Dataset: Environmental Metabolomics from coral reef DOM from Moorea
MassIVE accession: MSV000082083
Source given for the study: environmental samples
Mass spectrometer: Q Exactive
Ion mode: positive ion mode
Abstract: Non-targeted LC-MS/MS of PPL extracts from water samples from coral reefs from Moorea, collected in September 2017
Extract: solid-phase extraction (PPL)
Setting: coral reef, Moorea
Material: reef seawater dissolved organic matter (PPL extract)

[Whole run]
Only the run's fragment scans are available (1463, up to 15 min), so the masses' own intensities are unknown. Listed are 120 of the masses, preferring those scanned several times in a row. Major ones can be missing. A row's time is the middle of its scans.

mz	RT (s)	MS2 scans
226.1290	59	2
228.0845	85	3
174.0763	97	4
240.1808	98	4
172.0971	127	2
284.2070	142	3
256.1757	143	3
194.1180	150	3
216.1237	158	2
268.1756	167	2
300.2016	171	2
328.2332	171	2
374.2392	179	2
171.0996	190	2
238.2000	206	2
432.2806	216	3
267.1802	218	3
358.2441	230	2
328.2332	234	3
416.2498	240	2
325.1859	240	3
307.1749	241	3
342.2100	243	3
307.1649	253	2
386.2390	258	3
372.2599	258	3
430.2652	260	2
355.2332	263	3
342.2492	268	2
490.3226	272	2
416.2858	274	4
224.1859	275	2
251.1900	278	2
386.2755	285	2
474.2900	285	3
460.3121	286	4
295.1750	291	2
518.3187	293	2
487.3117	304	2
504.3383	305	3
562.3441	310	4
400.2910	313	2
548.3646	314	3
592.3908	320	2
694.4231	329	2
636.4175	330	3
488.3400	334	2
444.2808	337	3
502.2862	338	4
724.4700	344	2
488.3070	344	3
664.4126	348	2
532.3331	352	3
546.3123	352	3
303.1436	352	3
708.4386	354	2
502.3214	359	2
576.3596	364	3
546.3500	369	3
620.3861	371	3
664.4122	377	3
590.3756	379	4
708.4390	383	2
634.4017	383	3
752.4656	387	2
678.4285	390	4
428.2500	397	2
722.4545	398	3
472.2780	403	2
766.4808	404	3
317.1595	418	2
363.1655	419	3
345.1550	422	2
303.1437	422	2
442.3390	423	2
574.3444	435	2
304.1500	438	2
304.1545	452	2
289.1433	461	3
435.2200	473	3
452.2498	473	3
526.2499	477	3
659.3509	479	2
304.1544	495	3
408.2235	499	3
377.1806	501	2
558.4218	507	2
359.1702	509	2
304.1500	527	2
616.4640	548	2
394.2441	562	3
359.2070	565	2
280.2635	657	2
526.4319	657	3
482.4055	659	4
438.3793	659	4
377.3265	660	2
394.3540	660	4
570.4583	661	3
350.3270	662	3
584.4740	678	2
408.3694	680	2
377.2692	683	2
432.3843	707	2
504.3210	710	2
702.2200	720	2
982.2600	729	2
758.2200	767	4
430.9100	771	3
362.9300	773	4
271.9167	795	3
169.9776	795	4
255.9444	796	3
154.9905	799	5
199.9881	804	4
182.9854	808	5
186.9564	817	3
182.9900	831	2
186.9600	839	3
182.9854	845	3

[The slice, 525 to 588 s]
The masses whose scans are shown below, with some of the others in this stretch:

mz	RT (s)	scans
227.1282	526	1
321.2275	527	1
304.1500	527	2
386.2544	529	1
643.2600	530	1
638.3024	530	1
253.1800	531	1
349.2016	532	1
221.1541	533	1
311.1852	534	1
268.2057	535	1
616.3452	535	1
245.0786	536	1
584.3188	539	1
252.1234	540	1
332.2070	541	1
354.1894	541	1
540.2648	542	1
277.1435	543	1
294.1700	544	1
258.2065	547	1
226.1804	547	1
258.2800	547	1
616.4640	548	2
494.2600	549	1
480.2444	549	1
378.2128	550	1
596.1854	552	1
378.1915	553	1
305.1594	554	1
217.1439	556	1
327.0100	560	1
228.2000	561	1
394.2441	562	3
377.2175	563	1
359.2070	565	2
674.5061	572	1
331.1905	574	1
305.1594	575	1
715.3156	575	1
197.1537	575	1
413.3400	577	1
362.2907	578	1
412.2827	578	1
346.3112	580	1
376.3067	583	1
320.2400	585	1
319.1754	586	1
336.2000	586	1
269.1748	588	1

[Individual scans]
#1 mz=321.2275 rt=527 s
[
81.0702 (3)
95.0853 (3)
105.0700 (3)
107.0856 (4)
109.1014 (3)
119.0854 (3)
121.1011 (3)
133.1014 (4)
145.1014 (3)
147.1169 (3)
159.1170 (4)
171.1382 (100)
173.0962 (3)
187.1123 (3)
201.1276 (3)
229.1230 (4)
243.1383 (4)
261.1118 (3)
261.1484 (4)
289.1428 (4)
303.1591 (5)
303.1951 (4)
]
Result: Likely formula C16H32O6 ([M+H]+, ion C16H33O6+).
Annotated peaks:
  171.1382 C10H19O2+ loss of C6H14O4
  159.1170 C12H15+
  107.0856 C8H11+
Possible structures for C16H32O6 [M+H]+ (probability):
  2-[2-[2-(2-hydroxyethoxy)ethoxy]ethoxy]ethyl octanoate, CCCCCCCC(=O)OCCOCCOCCOCCO, p=0.29
  CCCCC(CC)C(=O)OCCOCCOCCOCCO, p=0.17
  other, p=0.54

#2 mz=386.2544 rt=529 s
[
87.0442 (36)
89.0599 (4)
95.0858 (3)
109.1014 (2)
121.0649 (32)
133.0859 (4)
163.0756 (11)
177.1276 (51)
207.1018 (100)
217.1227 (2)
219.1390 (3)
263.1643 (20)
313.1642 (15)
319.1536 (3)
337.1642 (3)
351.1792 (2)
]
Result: Likely Cc1cc(CCC(=O)OCCOCCOCCO)cc(C(C)(C)C)c1O (C20H32O6, [M+NH4]+). Likely class: Benzene and substituted derivatives.
Annotated peaks:
  313.1642 C16H25O6+ (*c1cc(CCC(=O)OCCOCCOCCO)cc(C)c1O)
  207.1018 C12H15O3+
  177.1276 C12H17O+ (*Cc1cc(C)c(O)c(C(C)(C)C)c1)
  163.0756 C10H11O2+
  121.0649 C8H9O+
  87.0442 C4H7O2+
Possible structures for C20H32O6 [M+NH4]+ (probability):
  Cc1cc(CCC(=O)OCCOCCOCCO)cc(C(C)(C)C)c1O, p=0.79
  other, p=0.21

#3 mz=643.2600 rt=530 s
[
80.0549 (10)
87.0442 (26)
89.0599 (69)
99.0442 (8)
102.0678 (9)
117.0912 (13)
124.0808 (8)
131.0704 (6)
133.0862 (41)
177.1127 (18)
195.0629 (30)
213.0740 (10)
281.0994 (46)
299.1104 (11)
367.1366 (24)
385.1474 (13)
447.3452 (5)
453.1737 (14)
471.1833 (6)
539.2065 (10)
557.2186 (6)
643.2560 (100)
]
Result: Likely formula C28H44O15 ([M+Na]+, ion C28H44NaO15+). Likely class: Carboxylic acids and derivatives. This scan alone may not settle the call.
Annotated peaks:
  643.2560 C28H44NaO15+ precursor
  471.1833 C20H32NaO11+ loss of C8H12O4
  453.1737 C20H30NaO10+ loss of C8H14O5
  385.1474 C16H26NaO9+
  367.1366 C16H24NaO8+
  299.1104 C12H20NaO7+
  281.0994 C12H18NaO6+
  213.0740 C8H14NaO5+
  195.0629 C8H12NaO4+
  177.1127 C8H17O4+
  131.0704 C6H11O3+
  117.0912 C6H13O2+
  99.0442 C5H7O2+
  89.0599 C4H9O2+
  87.0442 C4H7O2+
Possible structures for C28H44O15 [M+Na]+ (probability):
  CC(O)CC(=O)OC(C)CC(=O)OC(C)CC(=O)OC(C)CC(=O)OC(C)CC(=O)OC(C)CC(=O)OC(C)CC(=O)O, p=0.43
  other, p=0.57

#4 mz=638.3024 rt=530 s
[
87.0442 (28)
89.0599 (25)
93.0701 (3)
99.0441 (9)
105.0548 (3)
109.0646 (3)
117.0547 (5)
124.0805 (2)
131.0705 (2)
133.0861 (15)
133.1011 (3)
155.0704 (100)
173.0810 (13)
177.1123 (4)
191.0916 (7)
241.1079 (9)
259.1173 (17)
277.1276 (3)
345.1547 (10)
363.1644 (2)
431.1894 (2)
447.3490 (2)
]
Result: Appears at about the same time as scan 3, and the two masses fit one molecule, C28H44O15, as [M+Na]+ there and [M+NH4]+ here. Likely CC(O)CC(=O)OC(C)CC(=O)OC(C)CC(=O)OC(C)CC(=O)OC(C)CC(=O)OC(C)CC(=O)OC(C)CC(=O)O (C28H44O15, [M+NH4]+). Likely class: Carboxylic acids and derivatives.
Annotated peaks:
  345.1547 C16H25O8+
  259.1173 C12H19O6+
  241.1079 C12H17O5+
  191.0916 C8H15O5+
  173.0810 C8H13O4+
  155.0704 C8H11O3+
  117.0547 C5H9O3+
  99.0441 C5H7O2+
  89.0599 C4H9O2+
  87.0442 C4H7O2+
Possible structures for C28H44O15 [M+NH4]+ (probability):
  CC(O)CC(=O)OC(C)CC(=O)OC(C)CC(=O)OC(C)CC(=O)OC(C)CC(=O)OC(C)CC(=O)OC(C)CC(=O)O, p=0.72
  other, p=0.28

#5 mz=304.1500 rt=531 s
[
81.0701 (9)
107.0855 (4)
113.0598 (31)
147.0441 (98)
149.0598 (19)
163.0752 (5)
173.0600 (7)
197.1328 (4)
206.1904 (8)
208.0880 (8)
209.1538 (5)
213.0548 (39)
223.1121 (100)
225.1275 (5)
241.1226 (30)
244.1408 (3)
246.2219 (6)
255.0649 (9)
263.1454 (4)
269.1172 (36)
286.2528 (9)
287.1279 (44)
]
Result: By mass alone: 113.0598 C6H9O2+, 81.0701 C6H9+.

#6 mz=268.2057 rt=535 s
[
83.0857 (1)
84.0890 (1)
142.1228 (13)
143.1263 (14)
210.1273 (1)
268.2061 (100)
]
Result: By mass alone: 83.0857 C6H11+.

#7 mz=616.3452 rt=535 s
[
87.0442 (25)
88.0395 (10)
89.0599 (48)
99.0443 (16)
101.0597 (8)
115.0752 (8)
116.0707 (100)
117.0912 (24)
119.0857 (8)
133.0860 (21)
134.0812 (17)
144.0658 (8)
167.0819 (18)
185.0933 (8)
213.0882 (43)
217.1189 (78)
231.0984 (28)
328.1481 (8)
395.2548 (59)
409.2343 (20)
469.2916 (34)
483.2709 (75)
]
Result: By mass alone: 167.0819 C8H11N2O2+, 144.0658 C6H10NO3+, 134.0812 C5H12NO3+, 119.0857 C9H11+, 117.0912 C6H13O2+, 116.0707 C5H10NO2+, 115.0752 C6H11O2+, 101.0597 C5H9O2+, 99.0443 C5H7O2+, 89.0599 C4H9O2+, 88.0395 C3H6NO2+, 87.0442 C4H7O2+. Commonly read as 89.0599 (polyethylene glycol unit), though other structures fit. Tentative formulas, best first: C29H50N3O11+, score 0.33.

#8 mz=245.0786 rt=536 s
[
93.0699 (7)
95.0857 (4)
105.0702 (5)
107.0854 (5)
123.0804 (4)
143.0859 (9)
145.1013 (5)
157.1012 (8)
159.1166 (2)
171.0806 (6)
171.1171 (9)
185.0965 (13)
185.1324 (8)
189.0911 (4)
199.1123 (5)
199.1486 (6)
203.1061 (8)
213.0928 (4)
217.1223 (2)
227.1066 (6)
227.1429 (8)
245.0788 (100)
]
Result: Tentative composition C12H14NaO4+.

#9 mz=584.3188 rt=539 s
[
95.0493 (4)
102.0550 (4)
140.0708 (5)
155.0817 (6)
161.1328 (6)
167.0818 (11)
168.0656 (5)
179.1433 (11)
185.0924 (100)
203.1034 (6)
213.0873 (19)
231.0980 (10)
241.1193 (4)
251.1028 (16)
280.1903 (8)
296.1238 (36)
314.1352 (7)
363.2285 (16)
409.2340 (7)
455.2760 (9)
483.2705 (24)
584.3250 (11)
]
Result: Tentative composition C28H46N3O10+.
Annotated peaks:
  584.3250 C28H46N3O10+ precursor
  483.2705 C24H39N2O8+ loss of C4H7NO2
  455.2760 C23H39N2O7+ loss of C5H7NO3
  409.2340 C21H33N2O6+ loss of C7H13NO4
  363.2285 C20H31N2O4+
  314.1352 C13H20N3O6+
  296.1238 C13H18N3O5+
  280.1903 C16H26NO3+
  251.1028 C12H15N2O4+
  241.1193 C11H17N2O4+
  231.0980 C9H15N2O5+
  213.0873 C9H13N2O4+
  203.1034 C8H15N2O4+
  185.0924 C8H13N2O3+
  179.1433 C12H19O+
  168.0656 C8H10NO3+
  167.0818 C8H11N2O2+
  161.1328 C12H17+
  155.0817 C7H11N2O2+
  140.0708 C7H10NO2+
  102.0550 C4H8NO2+
  95.0493 C6H7O+

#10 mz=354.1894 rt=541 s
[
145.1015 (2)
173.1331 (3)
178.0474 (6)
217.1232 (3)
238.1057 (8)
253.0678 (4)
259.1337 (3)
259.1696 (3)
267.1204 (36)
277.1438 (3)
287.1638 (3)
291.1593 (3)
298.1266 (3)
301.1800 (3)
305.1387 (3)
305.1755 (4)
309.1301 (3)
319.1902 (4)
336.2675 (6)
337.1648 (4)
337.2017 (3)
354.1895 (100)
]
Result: Likely formula C16H29NO6 ([M+Na]+, ion C16H29NNaO6+).
Annotated peaks:
  354.1895 C16H29NNaO6+ precursor
  298.1266 C12H21NNaO6+ loss of C4H8
  277.1438 C16H21O4+
  267.1204 C12H20NaO5+ loss of C4H9NO
  259.1337 C16H19O3+
  253.0678 C10H14NaO6+ loss of C6H15N
  238.1057 C10H17NNaO4+ loss of C6H12O2
  217.1232 C14H17O2+
  178.0474 C7H9NNaO3+ loss of C9H20O3
  173.1331 C13H17+
  145.1015 C11H13+

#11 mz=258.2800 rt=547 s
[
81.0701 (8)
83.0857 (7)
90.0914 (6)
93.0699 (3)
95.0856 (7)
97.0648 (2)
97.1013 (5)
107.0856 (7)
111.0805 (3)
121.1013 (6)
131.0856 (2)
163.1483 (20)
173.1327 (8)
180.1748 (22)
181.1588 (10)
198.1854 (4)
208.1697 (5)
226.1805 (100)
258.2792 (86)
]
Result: By mass alone: 90.0914 C4H12NO+.

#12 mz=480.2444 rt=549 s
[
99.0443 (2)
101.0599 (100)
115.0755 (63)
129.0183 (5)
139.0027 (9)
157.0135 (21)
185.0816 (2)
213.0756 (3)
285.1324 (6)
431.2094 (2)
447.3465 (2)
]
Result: Likely formula C21H34O11 ([M+NH4]+, ion C21H38NO11+). Likely class: Carboxylic acids and derivatives.
Annotated peaks:
  157.0135 C6H5O5+
  129.0183 C5H5O4+
  115.0755 C6H11O2+
  101.0599 C5H9O2+

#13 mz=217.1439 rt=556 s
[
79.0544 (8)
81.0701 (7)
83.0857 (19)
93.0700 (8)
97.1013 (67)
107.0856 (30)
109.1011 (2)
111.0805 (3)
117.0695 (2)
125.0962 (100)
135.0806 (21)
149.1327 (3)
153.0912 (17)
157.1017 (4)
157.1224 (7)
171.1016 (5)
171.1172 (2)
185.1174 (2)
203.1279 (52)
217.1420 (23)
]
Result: Likely Dimethyl azelate, COC(=O)CCCCCCCC(=O)OC (C11H20O4, [M+H]+). Likely class: Fatty Acyls.
Annotated peaks:
  217.1420 C11H21O4+ precursor
  203.1279 C10H19O4+ loss of CH2
  171.1016 C9H15O3+ loss of C2H6O
  157.1224 C9H17O2+ (*CCCCCCCC(=O)OC)
  153.0912 C9H13O2+
  135.0806 C9H11O+
  125.0962 C8H13O+ loss of C3H8O3
  107.0856 C8H11+
  97.1013 C7H13+ loss of C4H8O4
  93.0700 C7H9+
  83.0857 C6H11+ loss of C5H10O4
  81.0701 C6H9+ loss of C5H12O4
  79.0544 C6H7+
Possible structures for C11H20O4 [M+H]+ (probability):
  Dimethyl azelate, COC(=O)CCCCCCCC(=O)OC, p=0.71
  10-Methoxy-10-oxodecanoic acid, COC(=O)CCCCCCCCC(=O)O, p=0.04
  other, p=0.25

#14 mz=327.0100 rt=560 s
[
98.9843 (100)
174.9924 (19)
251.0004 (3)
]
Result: Tentative composition C9H19Cl3O4P+.
Possible structures for C9H18Cl3O4P [M+H]+ (probability):
  Tris(2-chloropropyl) phosphate, CC(Cl)COP(=O)(OCC(C)Cl)OCC(C)Cl, p=0.39
  Tris(1-chloro-2-propyl)phosphate, CC(CCl)OP(=O)(OC(C)CCl)OC(C)CCl, p=0.17
  bis(1-chloropropan-2-yl) 2-chloropropyl phosphate, CC(Cl)COP(=O)(OC(C)CCl)OC(C)CCl, p=0.06
  1-chloropropan-2-yl bis(2-chloropropyl) phosphate, CC(Cl)COP(=O)(OCC(C)Cl)OC(C)CCl, p=0.04
  Tris(3-chloropropyl) phosphate, O=P(OCCCCl)(OCCCCl)OCCCCl, p=0.04
  other, p=0.30

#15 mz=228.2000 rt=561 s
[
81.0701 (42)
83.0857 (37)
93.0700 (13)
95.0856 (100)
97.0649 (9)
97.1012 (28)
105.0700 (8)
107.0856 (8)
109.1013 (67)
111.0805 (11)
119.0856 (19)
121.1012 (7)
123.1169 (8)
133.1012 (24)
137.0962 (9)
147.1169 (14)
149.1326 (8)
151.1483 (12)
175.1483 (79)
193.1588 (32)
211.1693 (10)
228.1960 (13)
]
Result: No annotation.

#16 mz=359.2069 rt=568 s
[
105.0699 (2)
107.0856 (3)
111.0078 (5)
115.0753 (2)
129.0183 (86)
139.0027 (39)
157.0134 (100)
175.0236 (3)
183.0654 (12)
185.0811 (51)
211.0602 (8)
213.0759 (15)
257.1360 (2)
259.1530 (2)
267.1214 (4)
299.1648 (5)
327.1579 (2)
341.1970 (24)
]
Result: Ion formula C18H31O7+; adduct and structure open. Likely class: Carboxylic acids and derivatives.
Annotated peaks:
  341.1970 C18H29O6+ loss of H2O
  213.0759 C10H13O5+ loss of C8H18O2
  185.0811 C9H13O4+ loss of C9H18O3
  183.0654 C9H11O4+ loss of C9H20O3
  157.0134 C6H5O5+
  129.0183 C5H5O4+
  111.0078 C5H3O3+

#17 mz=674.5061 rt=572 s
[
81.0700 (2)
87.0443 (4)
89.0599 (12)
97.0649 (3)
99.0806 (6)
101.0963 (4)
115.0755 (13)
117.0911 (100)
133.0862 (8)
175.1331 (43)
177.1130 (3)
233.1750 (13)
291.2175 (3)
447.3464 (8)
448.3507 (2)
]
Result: Likely PPG (11), CC(O)COC(C)COC(C)COC(C)COC(C)COC(C)COC(C)COC(C)COC(C)COC(C)COC(C)CO (C33H68O12, [M+NH4]+). Likely class: Organooxygen compounds.
Annotated peaks:
  233.1750 C12H25O4+
  175.1331 C9H19O3+
  117.0911 C6H13O2+
  115.0755 C6H11O2+
  101.0963 C6H13O+
  99.0806 C6H11O+
  89.0599 C4H9O2+ (*COC(C)CO)
  87.0443 C4H7O2+
Possible structures for C33H68O12 [M+NH4]+ (probability):
  PPG (11), CC(O)COC(C)COC(C)COC(C)COC(C)COC(C)COC(C)COC(C)COC(C)COC(C)COC(C)CO, p=0.71
  other, p=0.29

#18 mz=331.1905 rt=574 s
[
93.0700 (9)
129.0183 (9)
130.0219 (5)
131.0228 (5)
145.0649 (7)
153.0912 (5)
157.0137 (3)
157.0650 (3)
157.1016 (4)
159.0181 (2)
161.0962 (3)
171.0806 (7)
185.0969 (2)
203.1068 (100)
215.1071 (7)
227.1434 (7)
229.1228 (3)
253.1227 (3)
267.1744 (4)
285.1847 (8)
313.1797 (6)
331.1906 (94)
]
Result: Likely 15-Hydroxy-7-oxodehydroabietic acid, CC(C)(O)c1ccc2c(c1)C(=O)CC1C(C)(C(=O)O)CCCC21C or a close isomer (C20H26O4, [M+H]+). Likely class: Prenol lipids.
Annotated peaks:
  331.1906 C20H27O4+ precursor
  313.1797 C20H25O3+ loss of H2O
  285.1847 C19H25O2+ loss of CH2O2
  227.1434 C16H19O+ loss of C4H8O3
  215.1071 C14H15O2+ loss of C6H12O2
  203.1068 C13H15O2+ loss of C7H12O2
  171.0806 C12H11O+ loss of C8H16O3
  157.1016 C12H13+ loss of C8H14O4
  153.0912 C9H13O2+ loss of C11H14O2
  145.0649 C10H9O+ loss of C10H18O3
  129.0183 C5H5O4+
  93.0700 C7H9+
Possible structures for C20H26O4 [M+H]+ (probability):
  15-Hydroxy-7-oxodehydroabietic acid, CC(C)(O)c1ccc2c(c1)C(=O)CC1C(C)(C(=O)O)CCCC21C, p=0.28
  C=C1C(=O)C23CCC4C(C)(C(=O)O)CCCC4(C)C2=CCC1(O)C3, p=0.04
  other, p=0.68

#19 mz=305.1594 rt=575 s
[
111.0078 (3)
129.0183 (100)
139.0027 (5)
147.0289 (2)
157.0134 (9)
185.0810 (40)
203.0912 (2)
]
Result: [M+H]+ of C14H24O7; a weak lead is 5-butoxy-3-butoxycarbonyl-3-hydroxy-5-oxopentanoic acid, CCCCOC(=O)CC(O)(CC(=O)O)C(=O)OCCCC or something close to it. Likely class: Carboxylic acids and derivatives.
Annotated peaks:
  185.0810 C9H13O4+ loss of C5H12O3
  157.0134 C6H5O5+
  129.0183 C5H5O4+ loss of C9H20O3
Possible structures for C14H24O7 [M+H]+ (probability):
  5-butoxy-3-butoxycarbonyl-3-hydroxy-5-oxopentanoic acid, CCCCOC(=O)CC(O)(CC(=O)O)C(=O)OCCCC, p=0.19
  1,3-Dibutyl citrate, CCCCOC(=O)CC(O)(CC(=O)OCCCC)C(=O)O, p=0.19
  CCCCOC(=O)CC(O)(CC(=O)OCC)C(=O)OCC, p=0.03
  other, p=0.59

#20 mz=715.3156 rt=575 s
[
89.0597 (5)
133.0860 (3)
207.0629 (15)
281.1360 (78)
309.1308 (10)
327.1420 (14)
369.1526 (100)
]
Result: Tentative composition C32H52NaO16+. Likely class: Carboxylic acids and derivatives.
Annotated peaks:
  369.1526 C16H26NaO8+
  327.1420 C14H24NaO7+
  309.1308 C14H22NaO6+
  281.1360 C13H22NaO5+
  207.0629 C9H12NaO4+
  89.0597 C4H9O2+

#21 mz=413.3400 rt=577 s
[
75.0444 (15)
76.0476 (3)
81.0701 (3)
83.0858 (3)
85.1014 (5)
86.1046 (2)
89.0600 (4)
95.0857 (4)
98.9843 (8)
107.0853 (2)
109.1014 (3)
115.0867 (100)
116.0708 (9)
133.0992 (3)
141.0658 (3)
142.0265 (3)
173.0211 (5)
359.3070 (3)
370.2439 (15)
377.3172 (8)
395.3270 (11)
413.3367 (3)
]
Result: By mass alone: 116.0708 C5H10NO2+, 115.0867 C5H11N2O+, 75.0444 C3H7O2+.

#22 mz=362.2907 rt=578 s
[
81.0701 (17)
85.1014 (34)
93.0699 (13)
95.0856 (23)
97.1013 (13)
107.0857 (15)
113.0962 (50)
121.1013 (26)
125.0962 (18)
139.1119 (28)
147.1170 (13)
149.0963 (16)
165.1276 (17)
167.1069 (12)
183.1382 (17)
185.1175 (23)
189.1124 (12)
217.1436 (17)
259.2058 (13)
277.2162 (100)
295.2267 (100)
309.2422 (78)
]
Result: Tentatively the lipid FA 18:1;O3 methyl ester (C19H36O5, [M+NH4]+).
Annotated peaks:
  309.2422 C19H33O3+ loss of 2 H2O + NH3
  295.2267 C18H31O3+
  277.2162 C18H29O2+
  259.2058 C18H27O+
  217.1436 C11H21O4+ loss of C8H19NO
  189.1124 C9H17O4+ loss of C10H23NO
  185.1175 C10H17O3+
  183.1382 C11H19O2+
  167.1069 C10H15O2+
  165.1276 C11H17O+
  149.0963 C10H13O+
  147.1170 C11H15+
  139.1119 C9H15O+
  125.0962 C8H13O+
  121.1013 C9H13+
  113.0962 C7H13O+
  107.0857 C8H11+
  97.1013 C7H13+
  95.0856 C7H11+
  93.0699 C7H9+
  85.1014 C6H13+
  81.0701 C6H9+

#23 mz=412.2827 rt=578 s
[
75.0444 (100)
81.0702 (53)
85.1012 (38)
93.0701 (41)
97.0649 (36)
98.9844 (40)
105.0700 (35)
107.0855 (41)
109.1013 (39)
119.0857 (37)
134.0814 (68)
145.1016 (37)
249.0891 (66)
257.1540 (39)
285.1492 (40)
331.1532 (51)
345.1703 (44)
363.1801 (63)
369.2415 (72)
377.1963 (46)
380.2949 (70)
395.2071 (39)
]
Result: Likely the lipid LPE O-14:0 (C19H42NO6P, [M+H]+). This scan alone may not settle the call.
Annotated peaks:
  369.2415 C17H38O6P+ loss of C2H5N
  145.1016 C11H13+
  134.0814 C5H12NO3+
  119.0857 C9H11+
  109.1013 C8H13+
  107.0855 C8H11+
  105.0700 C8H9+
  98.9844 H4O4P+
  97.0649 C6H9O+
  93.0701 C7H9+
  85.1012 C6H13+
  81.0702 C6H9+
  75.0444 C3H7O2+

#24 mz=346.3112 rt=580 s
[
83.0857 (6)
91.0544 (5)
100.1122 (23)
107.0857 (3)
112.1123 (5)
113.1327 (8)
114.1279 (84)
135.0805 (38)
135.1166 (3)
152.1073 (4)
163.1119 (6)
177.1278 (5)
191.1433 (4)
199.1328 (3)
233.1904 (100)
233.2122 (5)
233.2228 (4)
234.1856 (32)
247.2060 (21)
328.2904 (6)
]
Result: Likely formula C23H39NO ([M+H]+, ion C23H40NO+).
Annotated peaks:
  247.2060 C17H27O+ loss of C6H13N
  234.1856 C15H24NO+ loss of C8H16
  233.1904 C16H25O+ loss of C7H15N
  177.1278 C12H17O+ loss of C11H23N
  163.1119 C11H15O+ loss of C12H25N
  152.1073 C9H14NO+ loss of C14H26
  135.0805 C9H11O+
  114.1279 C7H16N+
  113.1327 C8H17+
  112.1123 C7H14N+
  100.1122 C6H14N+
  91.0544 C7H7+
  83.0857 C6H11+

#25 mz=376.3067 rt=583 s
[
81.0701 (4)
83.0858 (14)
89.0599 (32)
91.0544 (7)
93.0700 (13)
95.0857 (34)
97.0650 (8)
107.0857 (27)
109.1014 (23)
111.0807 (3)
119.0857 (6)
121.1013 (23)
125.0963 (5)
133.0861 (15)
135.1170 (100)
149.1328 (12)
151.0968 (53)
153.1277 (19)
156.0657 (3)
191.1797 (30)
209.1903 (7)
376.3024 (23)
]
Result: Likely formula C20H38O5 ([M+NH4]+, ion C20H42NO5+).
Annotated peaks:
  376.3024 C20H42NO5+ precursor
  191.1797 C14H23+
  153.1277 C10H17O+
  151.0968 C6H15O4+
  149.1328 C11H17+
  135.1170 C10H15+
  125.0963 C8H13O+
  121.1013 C9H13+
  119.0857 C9H11+
  109.1014 C8H13+
  107.0857 C8H11+
  97.0650 C6H9O+
  95.0857 C7H11+
  93.0700 C7H9+
  91.0544 C7H7+
  83.0858 C6H11+
  81.0701 C6H9+

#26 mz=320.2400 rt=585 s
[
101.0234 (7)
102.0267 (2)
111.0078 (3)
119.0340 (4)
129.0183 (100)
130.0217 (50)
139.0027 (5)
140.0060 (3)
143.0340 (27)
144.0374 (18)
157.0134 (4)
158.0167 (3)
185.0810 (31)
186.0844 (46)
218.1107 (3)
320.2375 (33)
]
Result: By mass alone: 101.0234 C4H5O3+.

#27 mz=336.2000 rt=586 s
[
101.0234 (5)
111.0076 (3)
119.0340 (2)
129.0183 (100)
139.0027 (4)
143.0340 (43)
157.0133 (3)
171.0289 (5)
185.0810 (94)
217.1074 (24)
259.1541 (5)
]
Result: By mass alone: 129.0183 C5H5O4+, 101.0234 C4H5O3+.

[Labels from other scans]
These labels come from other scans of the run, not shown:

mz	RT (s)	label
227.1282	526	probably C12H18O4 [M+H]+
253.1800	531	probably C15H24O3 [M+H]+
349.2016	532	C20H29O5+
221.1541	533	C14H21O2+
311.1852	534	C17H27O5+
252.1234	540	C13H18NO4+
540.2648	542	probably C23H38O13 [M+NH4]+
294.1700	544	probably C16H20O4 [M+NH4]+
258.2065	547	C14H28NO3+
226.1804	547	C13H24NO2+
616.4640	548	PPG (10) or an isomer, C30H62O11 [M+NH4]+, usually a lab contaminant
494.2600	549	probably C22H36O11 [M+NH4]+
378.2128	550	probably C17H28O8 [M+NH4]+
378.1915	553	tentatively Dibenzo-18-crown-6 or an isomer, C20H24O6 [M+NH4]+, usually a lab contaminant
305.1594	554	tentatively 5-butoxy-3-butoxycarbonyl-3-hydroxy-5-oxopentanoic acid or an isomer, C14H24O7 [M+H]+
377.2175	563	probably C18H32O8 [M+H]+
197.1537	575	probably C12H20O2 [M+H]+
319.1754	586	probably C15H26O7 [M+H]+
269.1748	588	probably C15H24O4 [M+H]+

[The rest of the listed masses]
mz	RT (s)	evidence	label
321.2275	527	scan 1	probably C16H32O6 [M+H]+
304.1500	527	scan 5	no label
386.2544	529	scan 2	likely Cc1cc(CCC(=O)OCCOCCOCCO)cc(C(C)(C)C)c1O, C20H32O6 [M+NH4]+, usually a lab contaminant
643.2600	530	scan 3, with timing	probably [M+Na]+ of the molecule that gives 638.3024 (C28H44O15), usually a lab contaminant
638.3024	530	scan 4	likely CC(O)CC(=O)OC(C)CC(=O)OC(C)CC(=O)OC(C)CC(=O)OC(C)CC(=O)OC(C)CC(=O)OC(C)CC(=O)O, C28H44O15 [M+NH4]+, usually a lab contaminant
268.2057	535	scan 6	no label
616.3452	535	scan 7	no label
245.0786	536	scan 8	tentatively C12H14NaO4+
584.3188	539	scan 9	tentatively C28H46N3O10+
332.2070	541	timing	probably [M+H]+ of the molecule that gives 354.1894 (C16H29NO6)
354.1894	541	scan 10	probably C16H29NO6 [M+Na]+
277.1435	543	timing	probably [M+H]+ of the molecule that gives 294.1700 (C16H20O4)
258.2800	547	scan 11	no label
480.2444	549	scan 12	probably C21H34O11 [M+NH4]+
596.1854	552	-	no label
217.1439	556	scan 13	likely Dimethyl azelate, C11H20O4 [M+H]+
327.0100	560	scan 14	tentatively C9H19Cl3O4P+
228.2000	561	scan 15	no label
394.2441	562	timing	probably [M+NH4]+ of the molecule that gives 377.2175 (C18H32O8)
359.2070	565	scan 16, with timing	probably [M+H-H2O]+ of the molecule that gives 377.2175 (C18H32O8)
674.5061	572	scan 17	likely PPG (11), C33H68O12 [M+NH4]+, usually a lab contaminant
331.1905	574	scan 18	likely 15-Hydroxy-7-oxodehydroabietic acid or an isomer, C20H26O4 [M+H]+
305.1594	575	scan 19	tentatively 5-butoxy-3-butoxycarbonyl-3-hydroxy-5-oxopentanoic acid or an isomer, C14H24O7 [M+H]+
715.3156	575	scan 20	tentatively C32H52NaO16+
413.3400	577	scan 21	no label
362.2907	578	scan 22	tentatively FA 18:1;O3 methyl ester, C19H36O5 [M+NH4]+
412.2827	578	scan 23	likely LPE O-14:0, C19H42NO6P [M+H]+
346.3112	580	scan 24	probably C23H39NO [M+H]+
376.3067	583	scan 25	probably C20H38O5 [M+NH4]+
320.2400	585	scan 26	no label
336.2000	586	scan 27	no label

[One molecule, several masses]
- At 530 s, 2 masses probably come from one molecule, likely CC(O)CC(=O)OC(C)CC(=O)OC(C)CC(=O)OC(C)CC(=O)OC(C)CC(=O)OC(C)CC(=O)OC(C)CC(=O)O (C28H44O15), usually a lab contaminant: 638.3024 [M+NH4]+ and 643.2600 [M+Na]+.
- At 541 s, 2 masses probably come from one molecule, C16H29NO6: 354.1894 [M+Na]+ and 332.2070 [M+H]+.
- At 544 s, 2 masses probably come from one molecule, C16H20O4: 294.1700 [M+NH4]+ and 277.1435 [M+H]+.
- At 563 s, 3 masses probably come from one molecule, C18H32O8: 377.2175 [M+H]+, 394.2441 [M+NH4]+ and 359.2070 [M+H-H2O]+.